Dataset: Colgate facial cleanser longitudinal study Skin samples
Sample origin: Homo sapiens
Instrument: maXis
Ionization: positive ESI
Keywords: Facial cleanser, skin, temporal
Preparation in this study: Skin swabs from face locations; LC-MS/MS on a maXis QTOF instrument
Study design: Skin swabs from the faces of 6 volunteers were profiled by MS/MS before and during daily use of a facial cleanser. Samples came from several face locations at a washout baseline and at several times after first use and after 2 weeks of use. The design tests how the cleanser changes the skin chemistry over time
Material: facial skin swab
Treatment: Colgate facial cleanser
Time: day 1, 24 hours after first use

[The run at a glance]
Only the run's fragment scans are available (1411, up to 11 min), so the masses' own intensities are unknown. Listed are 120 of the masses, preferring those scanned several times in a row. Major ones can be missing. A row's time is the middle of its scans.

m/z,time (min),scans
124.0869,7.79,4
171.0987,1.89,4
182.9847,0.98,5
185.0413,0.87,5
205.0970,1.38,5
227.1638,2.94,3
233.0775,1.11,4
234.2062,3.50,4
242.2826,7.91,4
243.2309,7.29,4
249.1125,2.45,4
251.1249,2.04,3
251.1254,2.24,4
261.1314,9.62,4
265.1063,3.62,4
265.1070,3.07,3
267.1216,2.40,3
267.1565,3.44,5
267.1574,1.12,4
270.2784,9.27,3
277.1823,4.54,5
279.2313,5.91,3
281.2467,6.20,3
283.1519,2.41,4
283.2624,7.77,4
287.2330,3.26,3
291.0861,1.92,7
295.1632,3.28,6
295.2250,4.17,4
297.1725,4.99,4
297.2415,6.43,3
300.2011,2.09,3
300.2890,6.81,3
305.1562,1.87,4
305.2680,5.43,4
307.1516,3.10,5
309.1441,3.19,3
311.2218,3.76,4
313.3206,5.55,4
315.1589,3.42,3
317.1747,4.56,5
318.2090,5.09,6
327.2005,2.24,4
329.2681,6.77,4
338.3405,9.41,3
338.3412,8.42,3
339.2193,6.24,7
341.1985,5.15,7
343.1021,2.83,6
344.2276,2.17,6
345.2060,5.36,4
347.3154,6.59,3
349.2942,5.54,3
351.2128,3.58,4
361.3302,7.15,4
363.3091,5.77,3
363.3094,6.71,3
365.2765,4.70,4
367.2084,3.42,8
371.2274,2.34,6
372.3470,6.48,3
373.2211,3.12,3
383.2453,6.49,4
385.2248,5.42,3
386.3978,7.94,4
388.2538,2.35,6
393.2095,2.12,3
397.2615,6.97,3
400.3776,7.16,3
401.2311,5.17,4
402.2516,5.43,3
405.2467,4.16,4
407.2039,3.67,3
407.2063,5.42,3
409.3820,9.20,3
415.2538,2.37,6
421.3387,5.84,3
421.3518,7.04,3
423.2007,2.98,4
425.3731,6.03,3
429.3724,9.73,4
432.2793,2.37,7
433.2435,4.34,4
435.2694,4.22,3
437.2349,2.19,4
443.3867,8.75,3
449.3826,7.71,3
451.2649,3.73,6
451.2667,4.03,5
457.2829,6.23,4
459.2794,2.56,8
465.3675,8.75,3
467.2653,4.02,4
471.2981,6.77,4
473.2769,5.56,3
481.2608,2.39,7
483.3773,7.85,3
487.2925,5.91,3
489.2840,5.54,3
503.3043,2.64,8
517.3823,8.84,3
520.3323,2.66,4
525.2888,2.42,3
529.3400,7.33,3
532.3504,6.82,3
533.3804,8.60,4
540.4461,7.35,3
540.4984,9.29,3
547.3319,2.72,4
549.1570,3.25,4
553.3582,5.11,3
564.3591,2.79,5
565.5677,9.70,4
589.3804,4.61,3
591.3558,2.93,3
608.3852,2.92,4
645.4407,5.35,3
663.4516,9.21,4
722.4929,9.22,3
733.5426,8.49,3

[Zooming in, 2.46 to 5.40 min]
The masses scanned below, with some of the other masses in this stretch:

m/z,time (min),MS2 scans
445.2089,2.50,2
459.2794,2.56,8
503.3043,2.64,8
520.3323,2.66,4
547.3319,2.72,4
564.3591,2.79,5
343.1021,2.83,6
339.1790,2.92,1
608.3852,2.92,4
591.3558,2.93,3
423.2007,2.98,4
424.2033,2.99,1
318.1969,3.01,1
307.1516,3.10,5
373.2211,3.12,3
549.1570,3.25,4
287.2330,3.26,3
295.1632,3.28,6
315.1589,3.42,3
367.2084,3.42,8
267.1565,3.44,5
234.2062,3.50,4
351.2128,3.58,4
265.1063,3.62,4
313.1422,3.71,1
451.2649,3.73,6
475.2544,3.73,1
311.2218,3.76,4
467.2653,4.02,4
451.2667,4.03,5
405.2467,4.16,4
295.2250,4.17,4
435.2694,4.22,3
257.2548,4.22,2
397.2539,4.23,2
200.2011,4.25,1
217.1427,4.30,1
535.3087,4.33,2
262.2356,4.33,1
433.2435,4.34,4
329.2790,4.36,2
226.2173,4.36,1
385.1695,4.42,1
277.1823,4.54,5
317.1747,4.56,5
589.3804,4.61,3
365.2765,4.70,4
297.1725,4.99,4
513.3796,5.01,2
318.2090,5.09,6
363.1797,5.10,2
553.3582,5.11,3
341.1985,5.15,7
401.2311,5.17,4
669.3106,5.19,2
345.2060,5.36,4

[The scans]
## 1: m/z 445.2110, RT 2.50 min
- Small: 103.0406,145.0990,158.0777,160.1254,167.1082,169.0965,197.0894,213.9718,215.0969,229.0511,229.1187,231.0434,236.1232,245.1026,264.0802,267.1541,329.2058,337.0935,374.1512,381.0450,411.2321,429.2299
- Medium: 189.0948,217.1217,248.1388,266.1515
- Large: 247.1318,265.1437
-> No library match. Formula: undetermined.

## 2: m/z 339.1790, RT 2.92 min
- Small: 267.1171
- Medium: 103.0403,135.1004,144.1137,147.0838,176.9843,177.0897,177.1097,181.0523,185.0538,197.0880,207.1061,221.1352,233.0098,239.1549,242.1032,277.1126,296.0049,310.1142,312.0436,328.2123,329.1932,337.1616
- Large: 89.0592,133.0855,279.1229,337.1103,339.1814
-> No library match. Formula: undetermined. Low-mass fragments fit 135.1004 C6H15O3+, 89.0592 C4H9O2+.

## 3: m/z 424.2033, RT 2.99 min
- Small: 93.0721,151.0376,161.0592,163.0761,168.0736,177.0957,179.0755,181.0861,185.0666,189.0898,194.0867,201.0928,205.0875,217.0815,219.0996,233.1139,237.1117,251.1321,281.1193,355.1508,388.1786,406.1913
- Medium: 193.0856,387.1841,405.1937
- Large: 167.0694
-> Tentative composition C22H31O8+. The selected precursor is its M+1 isotope peak. (p = 0.70)

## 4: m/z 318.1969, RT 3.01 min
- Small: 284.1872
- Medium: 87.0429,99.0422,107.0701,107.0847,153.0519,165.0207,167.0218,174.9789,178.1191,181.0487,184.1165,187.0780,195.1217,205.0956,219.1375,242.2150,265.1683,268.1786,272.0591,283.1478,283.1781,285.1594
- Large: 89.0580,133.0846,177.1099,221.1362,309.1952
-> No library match. Formula: undetermined. Low-mass fragments fit 107.0701 C4H11O3+, 87.0429 C4H7O2+.

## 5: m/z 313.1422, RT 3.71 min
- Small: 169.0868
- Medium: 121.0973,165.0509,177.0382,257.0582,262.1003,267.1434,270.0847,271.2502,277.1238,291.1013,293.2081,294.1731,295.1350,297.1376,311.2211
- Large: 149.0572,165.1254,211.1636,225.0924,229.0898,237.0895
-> Ion C19H21O4+, likely [M+H]+ of C19H20O4; structure open. Some main peaks are unassigned, so the spectrum may be mixed.

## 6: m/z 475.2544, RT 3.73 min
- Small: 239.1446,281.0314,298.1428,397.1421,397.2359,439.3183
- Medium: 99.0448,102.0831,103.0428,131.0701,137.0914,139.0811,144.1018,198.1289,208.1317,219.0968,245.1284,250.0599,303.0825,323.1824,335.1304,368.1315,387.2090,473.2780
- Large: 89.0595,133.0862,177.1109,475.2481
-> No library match. Formula: undetermined. Low-mass fragments fit 99.0448 C5H7O2+, 89.0595 C4H9O2+.

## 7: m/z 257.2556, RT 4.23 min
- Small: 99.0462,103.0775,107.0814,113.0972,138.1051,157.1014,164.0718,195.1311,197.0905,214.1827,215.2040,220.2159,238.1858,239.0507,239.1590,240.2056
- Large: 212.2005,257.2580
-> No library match. Formula: undetermined.

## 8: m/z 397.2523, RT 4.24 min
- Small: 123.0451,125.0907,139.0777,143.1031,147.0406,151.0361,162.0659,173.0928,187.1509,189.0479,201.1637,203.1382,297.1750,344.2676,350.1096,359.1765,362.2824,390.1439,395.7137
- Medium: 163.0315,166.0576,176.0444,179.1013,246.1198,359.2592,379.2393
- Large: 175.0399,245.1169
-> Tentative composition C20H38NaO6+. Another ion of the same compound would help confirm this.

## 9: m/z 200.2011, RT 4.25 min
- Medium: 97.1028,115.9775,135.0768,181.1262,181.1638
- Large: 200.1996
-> Tentative composition C12H26NO+.

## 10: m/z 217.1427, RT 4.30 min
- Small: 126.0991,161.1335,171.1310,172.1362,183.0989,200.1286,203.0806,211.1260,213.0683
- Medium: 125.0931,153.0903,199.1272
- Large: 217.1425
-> Tentative composition C11H21O4+.

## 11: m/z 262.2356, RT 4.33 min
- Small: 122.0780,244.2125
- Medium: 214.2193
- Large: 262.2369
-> Tentative composition C14H32NO3+. This scan alone may not settle the call.

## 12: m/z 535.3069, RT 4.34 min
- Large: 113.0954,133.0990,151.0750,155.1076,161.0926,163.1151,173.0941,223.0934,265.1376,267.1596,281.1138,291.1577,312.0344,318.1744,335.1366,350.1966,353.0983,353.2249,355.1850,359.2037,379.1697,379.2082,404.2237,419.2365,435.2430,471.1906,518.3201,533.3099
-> Tentative composition C24H48NaO11+. Another ion of the same compound would help confirm this.

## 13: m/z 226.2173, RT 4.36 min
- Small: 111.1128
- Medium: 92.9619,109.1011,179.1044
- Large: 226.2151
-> Tentative composition C14H28NO+. This scan alone may not settle the call.

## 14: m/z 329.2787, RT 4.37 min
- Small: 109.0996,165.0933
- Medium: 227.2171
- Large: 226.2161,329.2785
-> Ion C18H37N2O3+, likely [M+H]+ of C18H36N2O3; structure open. This scan alone may not settle the call. (p = 0.75).
Fragment ions: 329.2785 C18H37N2O3+ (precursor); 226.2161 C14H28NO+

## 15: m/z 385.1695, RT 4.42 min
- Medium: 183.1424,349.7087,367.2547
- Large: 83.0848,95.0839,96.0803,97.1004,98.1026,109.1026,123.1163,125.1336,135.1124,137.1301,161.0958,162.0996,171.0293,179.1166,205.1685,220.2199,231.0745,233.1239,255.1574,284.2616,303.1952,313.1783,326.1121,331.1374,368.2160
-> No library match. Formula: undetermined. Losses from the precursor: 3 H2O to 331.1374. Low-mass fragments fit 125.1336 C9H17+, 123.1163 C9H15+, 97.1004 C7H13+, 96.0803 C6H10N+, 83.0848 C6H11+.

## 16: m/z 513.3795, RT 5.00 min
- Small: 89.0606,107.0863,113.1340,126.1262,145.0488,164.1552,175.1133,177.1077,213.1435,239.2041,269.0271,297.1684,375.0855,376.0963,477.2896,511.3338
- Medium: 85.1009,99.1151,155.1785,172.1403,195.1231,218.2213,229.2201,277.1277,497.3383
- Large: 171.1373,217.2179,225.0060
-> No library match. Formula: undetermined. Low-mass fragments fit 155.1785 C11H23+, 107.0863 C8H11+, 89.0606 C4H9O2+, 85.1009 C6H13+.

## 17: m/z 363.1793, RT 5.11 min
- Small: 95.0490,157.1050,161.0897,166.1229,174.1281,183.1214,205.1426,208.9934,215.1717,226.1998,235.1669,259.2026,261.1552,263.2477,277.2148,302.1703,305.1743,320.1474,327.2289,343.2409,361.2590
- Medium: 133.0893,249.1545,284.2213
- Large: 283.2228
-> Ion C15H32NaO6S+, likely [M+Na]+ of C15H32O6S; structure open. This scan alone may not settle the call. (p = 0.79).
Fragment ions: 283.2228 C15H32NaO3+ loss of SO3; 205.1426 C10H21O4+; 183.1214 C11H19S+; 157.1050 C9H17S+; 95.0490 C6H7O+
Structure candidates for C15H32O6S [M+Na]+, most likely first: 18% 2-(2-undecoxyethoxy)ethyl hydrogen sulfate, CCCCCCCCCCCOCCOCCOS(=O)(=O)O; 9% (3-dodecoxy-2-hydroxypropyl) hydrogen sulfate, CCCCCCCCCCCCOCC(O)COS(=O)(=O)O; 3% (2-dodecoxy-3-hydroxypropyl) hydrogen sulfate, CCCCCCCCCCCCOC(CO)COS(=O)(=O)O; 70% none of these

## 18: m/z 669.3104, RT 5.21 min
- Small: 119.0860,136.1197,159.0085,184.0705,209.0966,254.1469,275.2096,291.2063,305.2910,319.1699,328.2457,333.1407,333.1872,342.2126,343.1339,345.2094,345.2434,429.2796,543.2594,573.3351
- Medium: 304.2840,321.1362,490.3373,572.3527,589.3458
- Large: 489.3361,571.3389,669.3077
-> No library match. Formula: undetermined. Losses from the precursor: HPO3 to 589.3458. Low-mass fragments fit 119.0860 C9H11+.

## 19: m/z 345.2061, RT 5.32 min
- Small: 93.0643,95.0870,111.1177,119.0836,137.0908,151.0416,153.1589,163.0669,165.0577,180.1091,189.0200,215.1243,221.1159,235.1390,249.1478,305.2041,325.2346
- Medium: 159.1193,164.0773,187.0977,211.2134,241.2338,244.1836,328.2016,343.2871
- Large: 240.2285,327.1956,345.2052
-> Ion C21H29O4+, likely [M+H]+ of C21H28O4; structure open.

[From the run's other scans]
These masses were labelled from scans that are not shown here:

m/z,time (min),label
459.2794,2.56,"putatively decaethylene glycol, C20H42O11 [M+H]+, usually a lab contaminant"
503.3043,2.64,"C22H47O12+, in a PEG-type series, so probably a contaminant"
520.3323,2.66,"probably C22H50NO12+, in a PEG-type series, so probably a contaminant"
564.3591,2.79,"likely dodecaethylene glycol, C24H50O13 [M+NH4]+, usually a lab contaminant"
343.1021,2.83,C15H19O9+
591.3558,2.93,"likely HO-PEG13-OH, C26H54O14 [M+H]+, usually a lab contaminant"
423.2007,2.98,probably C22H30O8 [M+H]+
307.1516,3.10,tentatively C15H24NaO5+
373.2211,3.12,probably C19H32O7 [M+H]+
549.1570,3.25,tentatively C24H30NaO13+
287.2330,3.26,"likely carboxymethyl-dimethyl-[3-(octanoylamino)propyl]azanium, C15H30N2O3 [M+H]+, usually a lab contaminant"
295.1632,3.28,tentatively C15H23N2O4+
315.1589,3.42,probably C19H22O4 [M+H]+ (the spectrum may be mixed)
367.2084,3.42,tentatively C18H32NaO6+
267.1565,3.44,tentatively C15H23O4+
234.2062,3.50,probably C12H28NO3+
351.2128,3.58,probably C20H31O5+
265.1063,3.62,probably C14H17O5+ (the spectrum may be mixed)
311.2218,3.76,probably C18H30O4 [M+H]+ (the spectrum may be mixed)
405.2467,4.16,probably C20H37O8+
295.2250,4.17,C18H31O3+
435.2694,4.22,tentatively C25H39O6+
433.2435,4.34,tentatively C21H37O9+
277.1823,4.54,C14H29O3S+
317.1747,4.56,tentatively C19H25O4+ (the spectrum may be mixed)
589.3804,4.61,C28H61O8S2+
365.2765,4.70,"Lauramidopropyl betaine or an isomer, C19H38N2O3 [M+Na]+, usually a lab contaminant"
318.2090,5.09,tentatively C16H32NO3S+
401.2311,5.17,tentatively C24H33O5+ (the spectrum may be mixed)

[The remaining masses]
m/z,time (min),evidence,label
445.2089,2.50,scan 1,unknown
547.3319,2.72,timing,"probably [M+H]+ of the molecule that gives 564.3591 (likely dodecaethylene glycol), usually a lab contaminant"
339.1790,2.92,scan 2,unknown
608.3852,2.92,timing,"probably [M+NH4]+ of the molecule that gives 591.3558 (likely HO-PEG13-OH), usually a lab contaminant"
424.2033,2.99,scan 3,perhaps an isotope peak of C22H31O8+
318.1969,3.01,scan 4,unknown
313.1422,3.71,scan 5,probably C19H20O4 [M+H]+ (the spectrum may be mixed)
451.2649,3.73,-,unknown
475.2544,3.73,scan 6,unknown
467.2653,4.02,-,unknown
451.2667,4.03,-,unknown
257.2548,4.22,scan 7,unknown
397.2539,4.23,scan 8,tentatively C20H38NaO6+
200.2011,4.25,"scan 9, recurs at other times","tentatively C12H26NO+ (perhaps background, or a peak's tail)"
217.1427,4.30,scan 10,tentatively C11H21O4+
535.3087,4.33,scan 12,tentatively C24H48NaO11+
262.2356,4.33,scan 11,tentatively C14H32NO3+
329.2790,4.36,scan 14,probably C18H36N2O3 [M+H]+
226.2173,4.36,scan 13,tentatively C14H28NO+
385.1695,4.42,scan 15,unknown
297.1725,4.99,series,"likely an ethoxylated polymer, in a series 44.026 Da apart in neutral mass"
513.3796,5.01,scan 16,unknown
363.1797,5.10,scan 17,probably C15H32O6S [M+Na]+
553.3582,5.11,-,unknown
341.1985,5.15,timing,probably [M+H]+ of the molecule that gives 363.1797 (C15H32O6S)
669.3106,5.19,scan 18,unknown
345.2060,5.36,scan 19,probably C21H28O4 [M+H]+

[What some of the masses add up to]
- At 2.79 min, 2 masses probably come from one molecule, likely dodecaethylene glycol (C24H50O13), usually a lab contaminant: 564.3591 [M+NH4]+ and 547.3319 [M+H]+.
- At 2.93 min, 2 masses probably come from one molecule, likely HO-PEG13-OH (C26H54O14), usually a lab contaminant: 591.3558 [M+H]+ and 608.3852 [M+NH4]+.
- At 5.10 min, 2 masses probably come from one molecule, C15H32O6S: 363.1797 [M+Na]+ and 341.1985 [M+H]+.